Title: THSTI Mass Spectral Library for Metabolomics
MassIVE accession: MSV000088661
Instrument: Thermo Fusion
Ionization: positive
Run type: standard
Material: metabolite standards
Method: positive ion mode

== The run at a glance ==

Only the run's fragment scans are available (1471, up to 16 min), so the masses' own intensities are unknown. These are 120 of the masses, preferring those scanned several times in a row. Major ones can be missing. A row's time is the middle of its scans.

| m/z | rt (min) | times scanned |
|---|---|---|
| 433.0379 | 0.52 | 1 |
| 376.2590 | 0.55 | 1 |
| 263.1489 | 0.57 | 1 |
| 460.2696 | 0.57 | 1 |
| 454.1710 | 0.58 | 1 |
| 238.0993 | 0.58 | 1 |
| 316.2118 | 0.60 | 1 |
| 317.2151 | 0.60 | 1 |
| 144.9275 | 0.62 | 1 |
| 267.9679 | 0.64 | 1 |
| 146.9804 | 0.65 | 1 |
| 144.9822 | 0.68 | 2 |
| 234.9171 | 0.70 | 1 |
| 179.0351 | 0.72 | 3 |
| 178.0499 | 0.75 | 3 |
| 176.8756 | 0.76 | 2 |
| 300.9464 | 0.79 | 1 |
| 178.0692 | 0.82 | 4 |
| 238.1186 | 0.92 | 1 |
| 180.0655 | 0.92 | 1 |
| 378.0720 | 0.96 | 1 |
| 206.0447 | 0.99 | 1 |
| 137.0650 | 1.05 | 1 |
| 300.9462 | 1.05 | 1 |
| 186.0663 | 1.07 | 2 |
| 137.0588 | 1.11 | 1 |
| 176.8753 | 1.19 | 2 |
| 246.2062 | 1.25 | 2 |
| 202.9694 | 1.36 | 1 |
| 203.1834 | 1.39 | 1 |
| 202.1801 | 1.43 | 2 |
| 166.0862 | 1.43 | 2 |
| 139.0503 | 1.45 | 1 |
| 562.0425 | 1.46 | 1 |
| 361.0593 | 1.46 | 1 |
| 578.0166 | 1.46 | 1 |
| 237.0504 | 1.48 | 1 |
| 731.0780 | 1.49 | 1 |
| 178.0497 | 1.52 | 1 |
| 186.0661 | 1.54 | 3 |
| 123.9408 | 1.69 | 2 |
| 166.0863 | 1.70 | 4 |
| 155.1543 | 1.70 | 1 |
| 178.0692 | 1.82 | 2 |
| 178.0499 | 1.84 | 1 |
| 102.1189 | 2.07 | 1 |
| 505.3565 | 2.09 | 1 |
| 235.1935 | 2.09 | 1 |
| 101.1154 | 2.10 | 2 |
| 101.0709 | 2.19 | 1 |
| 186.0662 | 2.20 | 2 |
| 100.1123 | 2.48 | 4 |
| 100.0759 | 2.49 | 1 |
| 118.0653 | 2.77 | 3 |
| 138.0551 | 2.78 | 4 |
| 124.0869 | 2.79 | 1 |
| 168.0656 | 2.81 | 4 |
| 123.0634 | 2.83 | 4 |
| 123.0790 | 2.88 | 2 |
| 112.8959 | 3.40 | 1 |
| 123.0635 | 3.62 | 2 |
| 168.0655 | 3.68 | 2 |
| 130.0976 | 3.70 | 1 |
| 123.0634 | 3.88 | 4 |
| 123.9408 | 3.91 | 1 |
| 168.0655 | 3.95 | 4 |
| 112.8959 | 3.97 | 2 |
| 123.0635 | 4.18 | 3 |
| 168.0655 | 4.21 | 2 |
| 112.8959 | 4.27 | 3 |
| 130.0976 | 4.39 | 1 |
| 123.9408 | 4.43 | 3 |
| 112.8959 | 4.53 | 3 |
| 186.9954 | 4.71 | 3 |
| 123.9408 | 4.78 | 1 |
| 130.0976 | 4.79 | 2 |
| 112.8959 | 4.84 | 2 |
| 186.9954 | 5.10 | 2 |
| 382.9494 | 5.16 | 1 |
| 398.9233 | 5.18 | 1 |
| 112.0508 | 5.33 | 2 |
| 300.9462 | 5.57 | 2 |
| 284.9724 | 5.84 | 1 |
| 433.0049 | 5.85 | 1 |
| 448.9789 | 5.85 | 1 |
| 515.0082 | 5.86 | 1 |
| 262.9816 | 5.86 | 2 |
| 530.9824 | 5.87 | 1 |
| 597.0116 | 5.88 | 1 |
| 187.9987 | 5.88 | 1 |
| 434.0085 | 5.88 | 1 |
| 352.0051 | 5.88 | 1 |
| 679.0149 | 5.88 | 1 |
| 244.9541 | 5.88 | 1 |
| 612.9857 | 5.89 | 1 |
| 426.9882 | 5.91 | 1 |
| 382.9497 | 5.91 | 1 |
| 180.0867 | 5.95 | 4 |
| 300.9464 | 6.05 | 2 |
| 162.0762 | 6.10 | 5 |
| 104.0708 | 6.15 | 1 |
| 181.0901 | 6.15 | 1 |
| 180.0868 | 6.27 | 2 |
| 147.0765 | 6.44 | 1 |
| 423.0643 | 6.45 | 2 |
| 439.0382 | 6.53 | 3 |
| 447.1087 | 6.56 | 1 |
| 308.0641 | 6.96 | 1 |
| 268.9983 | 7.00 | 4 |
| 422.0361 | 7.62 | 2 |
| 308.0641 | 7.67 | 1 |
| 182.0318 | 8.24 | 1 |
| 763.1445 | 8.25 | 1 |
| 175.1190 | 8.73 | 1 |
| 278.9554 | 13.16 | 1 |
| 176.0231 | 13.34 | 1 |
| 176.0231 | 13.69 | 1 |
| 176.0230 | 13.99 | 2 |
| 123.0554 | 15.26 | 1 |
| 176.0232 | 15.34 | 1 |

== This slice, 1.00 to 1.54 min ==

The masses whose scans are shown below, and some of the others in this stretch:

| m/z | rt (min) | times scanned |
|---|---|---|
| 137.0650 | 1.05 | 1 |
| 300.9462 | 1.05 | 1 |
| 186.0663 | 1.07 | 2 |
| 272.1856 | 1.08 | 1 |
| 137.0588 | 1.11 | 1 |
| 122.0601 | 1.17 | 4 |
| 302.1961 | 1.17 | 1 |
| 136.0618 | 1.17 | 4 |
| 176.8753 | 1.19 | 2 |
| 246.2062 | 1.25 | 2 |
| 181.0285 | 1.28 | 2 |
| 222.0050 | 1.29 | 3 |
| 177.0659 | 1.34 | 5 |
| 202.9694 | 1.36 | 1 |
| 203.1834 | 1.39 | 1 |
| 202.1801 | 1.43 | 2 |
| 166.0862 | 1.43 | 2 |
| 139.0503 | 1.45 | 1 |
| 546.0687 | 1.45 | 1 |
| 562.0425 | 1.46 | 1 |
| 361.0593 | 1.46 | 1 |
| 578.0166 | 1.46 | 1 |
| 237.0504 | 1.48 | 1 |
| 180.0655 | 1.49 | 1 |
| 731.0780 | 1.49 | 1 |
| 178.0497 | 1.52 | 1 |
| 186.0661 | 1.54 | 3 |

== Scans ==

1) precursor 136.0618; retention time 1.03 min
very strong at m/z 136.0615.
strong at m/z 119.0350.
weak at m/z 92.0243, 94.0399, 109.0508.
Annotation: Putatively Adenine (C5H5N5, [M+H]+): Nc1ncnc2[nH]cnc12. Belongs to Organoheterocyclic compounds > Imidazopyrimidines.
Fragment ions: 92.0243 = C4H2N3+ (CH4N2 lost) | 94.0399 = C4H4N3+ (CH2N2 lost) | 109.0508 = C4H5N4+ (HCN lost) | 119.0350 = C5H3N4+ (NH3 lost) | 136.0615 = C5H6N5+ (precursor)

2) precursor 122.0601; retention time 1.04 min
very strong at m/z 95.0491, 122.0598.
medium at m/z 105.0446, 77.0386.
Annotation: Ion formula C7H8NO+; adduct and structure open. Confidence 1.00.
Fragment ions: 77.0386 = C6H5+ (CH3NO lost) | 95.0491 = C6H7O+ (HCN lost) | 122.0598 = C7H8NO+ (precursor)

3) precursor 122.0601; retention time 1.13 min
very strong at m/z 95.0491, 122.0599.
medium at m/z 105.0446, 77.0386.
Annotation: Ion formula C7H8NO+; adduct and structure open. Confidence 1.00.
Fragment ions: 77.0386 = C6H5+ (CH3NO lost) | 95.0491 = C6H7O+ (HCN lost) | 122.0599 = C7H8NO+ (precursor)

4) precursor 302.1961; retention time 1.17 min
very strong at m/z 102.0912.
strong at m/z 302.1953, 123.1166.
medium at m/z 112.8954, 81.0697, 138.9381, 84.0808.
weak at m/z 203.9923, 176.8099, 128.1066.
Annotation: [M+H]+ of C15H27NO5; best candidate, uncertain: CC1(C)CC(OC(=O)CCC(=O)O)CC(C)(C)N1CCO. Confidence 0.63.
Candidates for C15H27NO5 [M+H]+, with the chance of each: CC1(C)CC(OC(=O)CCC(=O)O)CC(C)(C)N1CCO 0.63 | CC1(C)CC(O)CC(C)(C)N1CCOC(=O)CCC(=O)O 0.05 | CCON1C(C)(C)CC(OC(=O)CCC(=O)O)CC1(C)C 0.04 | CC(O)N1C(C)(C)CC(OC(=O)CCC(=O)O)CC1(C)C 0.03 | something else 0.25
Fragment ions: 81.0697 = C6H9+ | 84.0808 = C5H10N+ | 102.0912 = C5H12NO+ | 123.1166 = C9H15+ (C6H13NO5 lost) | 128.1066 = C7H14NO+ (C8H14O4 lost) | 302.1953 = C15H28NO5+ (precursor)

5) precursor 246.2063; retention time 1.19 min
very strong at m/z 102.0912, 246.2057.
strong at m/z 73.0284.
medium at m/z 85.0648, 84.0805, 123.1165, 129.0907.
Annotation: Ion formula C13H28NO3+; adduct and structure open. Confidence 0.98.
Fragment ions: 73.0284 = C3H5O2+ (C10H23NO lost) | 84.0805 = C5H10N+ (C8H18O3 lost) | 85.0648 = C5H9O+ (C8H19NO2 lost) | 102.0912 = C5H12NO+ (C8H16O2 lost) | 123.1165 = C9H15+ | 129.0907 = C7H13O2+ (C6H15NO lost) | 246.2057 = C13H28NO3+ (precursor)

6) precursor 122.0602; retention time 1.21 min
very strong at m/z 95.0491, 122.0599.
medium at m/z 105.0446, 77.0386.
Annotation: Ion formula C7H8NO+; adduct and structure open. Confidence 1.00.
Fragment ions: 77.0386 = C6H5+ (CH3NO lost) | 95.0491 = C6H7O+ (HCN lost) | 122.0599 = C7H8NO+ (precursor)

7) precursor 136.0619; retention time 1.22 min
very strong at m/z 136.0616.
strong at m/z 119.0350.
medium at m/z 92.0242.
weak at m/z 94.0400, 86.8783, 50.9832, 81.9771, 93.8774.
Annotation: Ion formula C5H6N5+; adduct and structure open. Confidence 1.00.
Fragment ions: 92.0242 = C4H2N3+ (CH4N2 lost) | 94.0400 = C4H4N3+ (CH2N2 lost) | 119.0350 = C5H3N4+ (NH3 lost) | 136.0616 = C5H6N5+ (precursor)

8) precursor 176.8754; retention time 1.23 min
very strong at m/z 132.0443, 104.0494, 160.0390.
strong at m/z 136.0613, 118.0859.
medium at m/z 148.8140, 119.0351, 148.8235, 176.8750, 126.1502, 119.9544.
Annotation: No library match. Formula: undetermined.

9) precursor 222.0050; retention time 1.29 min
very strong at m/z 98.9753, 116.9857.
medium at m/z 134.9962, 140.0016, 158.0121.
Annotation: Reads as calcium adduct ion (CaC6H9NO4Na+). Confidence 0.94.

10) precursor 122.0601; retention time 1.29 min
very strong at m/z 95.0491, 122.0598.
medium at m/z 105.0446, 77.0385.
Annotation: Ion formula C7H8NO+; adduct and structure open. Confidence 1.00.
Fragment ions: 77.0385 = C6H5+ (CH3NO lost) | 95.0491 = C6H7O+ (HCN lost) | 122.0598 = C7H8NO+ (precursor)

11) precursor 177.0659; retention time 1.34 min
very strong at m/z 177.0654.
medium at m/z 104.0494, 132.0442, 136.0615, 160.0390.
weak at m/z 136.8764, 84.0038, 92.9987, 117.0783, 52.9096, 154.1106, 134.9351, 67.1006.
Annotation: Ion formula C9H9N2O2+; adduct and structure open. Confidence 0.99.
Fragment ions: 104.0494 = C7H6N+ (C2H3NO2 lost) | 132.0442 = C8H6NO+ (CH3NO lost) | 160.0390 = C9H6NO2+ (NH3 lost) | 177.0654 = C9H9N2O2+ (precursor)

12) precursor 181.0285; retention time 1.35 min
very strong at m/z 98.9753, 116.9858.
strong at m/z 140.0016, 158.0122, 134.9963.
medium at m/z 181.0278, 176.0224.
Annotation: Reads as calcium adduct ion (CaC6H9N2O2+). Confidence 0.89.

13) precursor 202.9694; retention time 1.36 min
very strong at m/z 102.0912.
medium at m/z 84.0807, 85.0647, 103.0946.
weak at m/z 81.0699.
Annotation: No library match. Formula: undetermined.

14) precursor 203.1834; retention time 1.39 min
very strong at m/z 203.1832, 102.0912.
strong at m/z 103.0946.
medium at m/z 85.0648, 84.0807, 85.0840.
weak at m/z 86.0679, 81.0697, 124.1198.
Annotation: [M+H]+ of C11H23NO2, probably 4-Hydroxy-1-(2-hydroxyethyl)-2,2,6,6-tetramethylpiperidine, CC1(C)CC(O)CC(C)(C)N1CCO. Confidence 0.73. Class: Piperidines. What was isolated is the M+1 isotope of that ion.

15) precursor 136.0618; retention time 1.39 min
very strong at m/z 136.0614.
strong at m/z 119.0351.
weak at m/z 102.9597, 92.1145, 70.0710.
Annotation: Ion formula C5H6N5+; adduct and structure open. Confidence 1.00.
Fragment ions: 119.0351 = C5H3N4+ (NH3 lost) | 136.0614 = C5H6N5+ (precursor)

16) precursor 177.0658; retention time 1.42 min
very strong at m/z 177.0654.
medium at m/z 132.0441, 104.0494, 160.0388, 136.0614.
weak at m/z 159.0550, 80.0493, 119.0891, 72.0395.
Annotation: Likely formula C9H8N2O2 ([M+H]+, ion C9H9N2O2+). Confidence 0.97.
Fragment ions: 80.0493 = C5H6N+ (C4H3NO2 lost) | 104.0494 = C7H6N+ (C2H3NO2 lost) | 132.0441 = C8H6NO+ (CH3NO lost) | 159.0550 = C9H7N2O+ (H2O lost) | 160.0388 = C9H6NO2+ (NH3 lost) | 177.0654 = C9H9N2O2+ (precursor)

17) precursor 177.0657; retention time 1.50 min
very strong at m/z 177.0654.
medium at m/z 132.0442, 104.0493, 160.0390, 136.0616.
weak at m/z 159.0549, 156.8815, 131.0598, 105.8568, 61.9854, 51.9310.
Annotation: Likely formula C9H8N2O2 ([M+H]+, ion C9H9N2O2+). Confidence 0.97.
Fragment ions: 104.0493 = C7H6N+ (C2H3NO2 lost) | 131.0598 = C8H7N2+ (CH2O2 lost) | 132.0442 = C8H6NO+ (CH3NO lost) | 159.0549 = C9H7N2O+ (H2O lost) | 160.0390 = C9H6NO2+ (NH3 lost) | 177.0654 = C9H9N2O2+ (precursor)

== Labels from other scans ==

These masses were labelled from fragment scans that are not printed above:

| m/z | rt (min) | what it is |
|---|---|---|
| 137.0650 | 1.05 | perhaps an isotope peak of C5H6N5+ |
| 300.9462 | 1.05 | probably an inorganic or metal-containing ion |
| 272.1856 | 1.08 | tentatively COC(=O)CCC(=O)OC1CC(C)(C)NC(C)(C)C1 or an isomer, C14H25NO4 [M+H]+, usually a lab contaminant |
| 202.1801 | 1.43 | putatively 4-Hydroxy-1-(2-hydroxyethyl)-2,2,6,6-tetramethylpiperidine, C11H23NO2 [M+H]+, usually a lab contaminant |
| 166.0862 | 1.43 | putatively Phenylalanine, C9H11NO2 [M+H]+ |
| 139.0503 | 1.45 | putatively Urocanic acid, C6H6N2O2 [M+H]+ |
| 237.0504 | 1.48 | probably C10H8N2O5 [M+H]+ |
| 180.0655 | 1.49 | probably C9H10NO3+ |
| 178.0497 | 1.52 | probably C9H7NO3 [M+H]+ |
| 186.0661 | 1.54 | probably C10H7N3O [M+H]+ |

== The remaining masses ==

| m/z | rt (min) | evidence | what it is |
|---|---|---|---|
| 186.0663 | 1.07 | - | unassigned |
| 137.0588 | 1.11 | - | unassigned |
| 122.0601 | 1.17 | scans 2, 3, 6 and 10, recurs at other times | C7H8NO+ (perhaps background, or a peak's tail) |
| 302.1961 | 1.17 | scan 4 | tentatively CC1(C)CC(OC(=O)CCC(=O)O)CC(C)(C)N1CCO, C15H27NO5 [M+H]+, usually a lab contaminant |
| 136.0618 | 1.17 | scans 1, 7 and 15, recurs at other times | putatively Adenine, C5H5N5 [M+H]+ (perhaps background, or a peak's tail) |
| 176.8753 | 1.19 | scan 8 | unassigned |
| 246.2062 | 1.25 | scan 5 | C13H28NO3+ |
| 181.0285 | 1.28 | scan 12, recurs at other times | probably a calcium adduct ion (perhaps background, or a peak's tail) |
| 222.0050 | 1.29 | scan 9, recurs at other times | probably a calcium adduct ion (perhaps background, or a peak's tail) |
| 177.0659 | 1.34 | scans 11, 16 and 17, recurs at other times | probably C9H8N2O2 [M+H]+ (perhaps background, or a peak's tail) |
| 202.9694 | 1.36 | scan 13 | unassigned |
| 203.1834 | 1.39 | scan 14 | perhaps an isotope peak of C11H24NO2+ |
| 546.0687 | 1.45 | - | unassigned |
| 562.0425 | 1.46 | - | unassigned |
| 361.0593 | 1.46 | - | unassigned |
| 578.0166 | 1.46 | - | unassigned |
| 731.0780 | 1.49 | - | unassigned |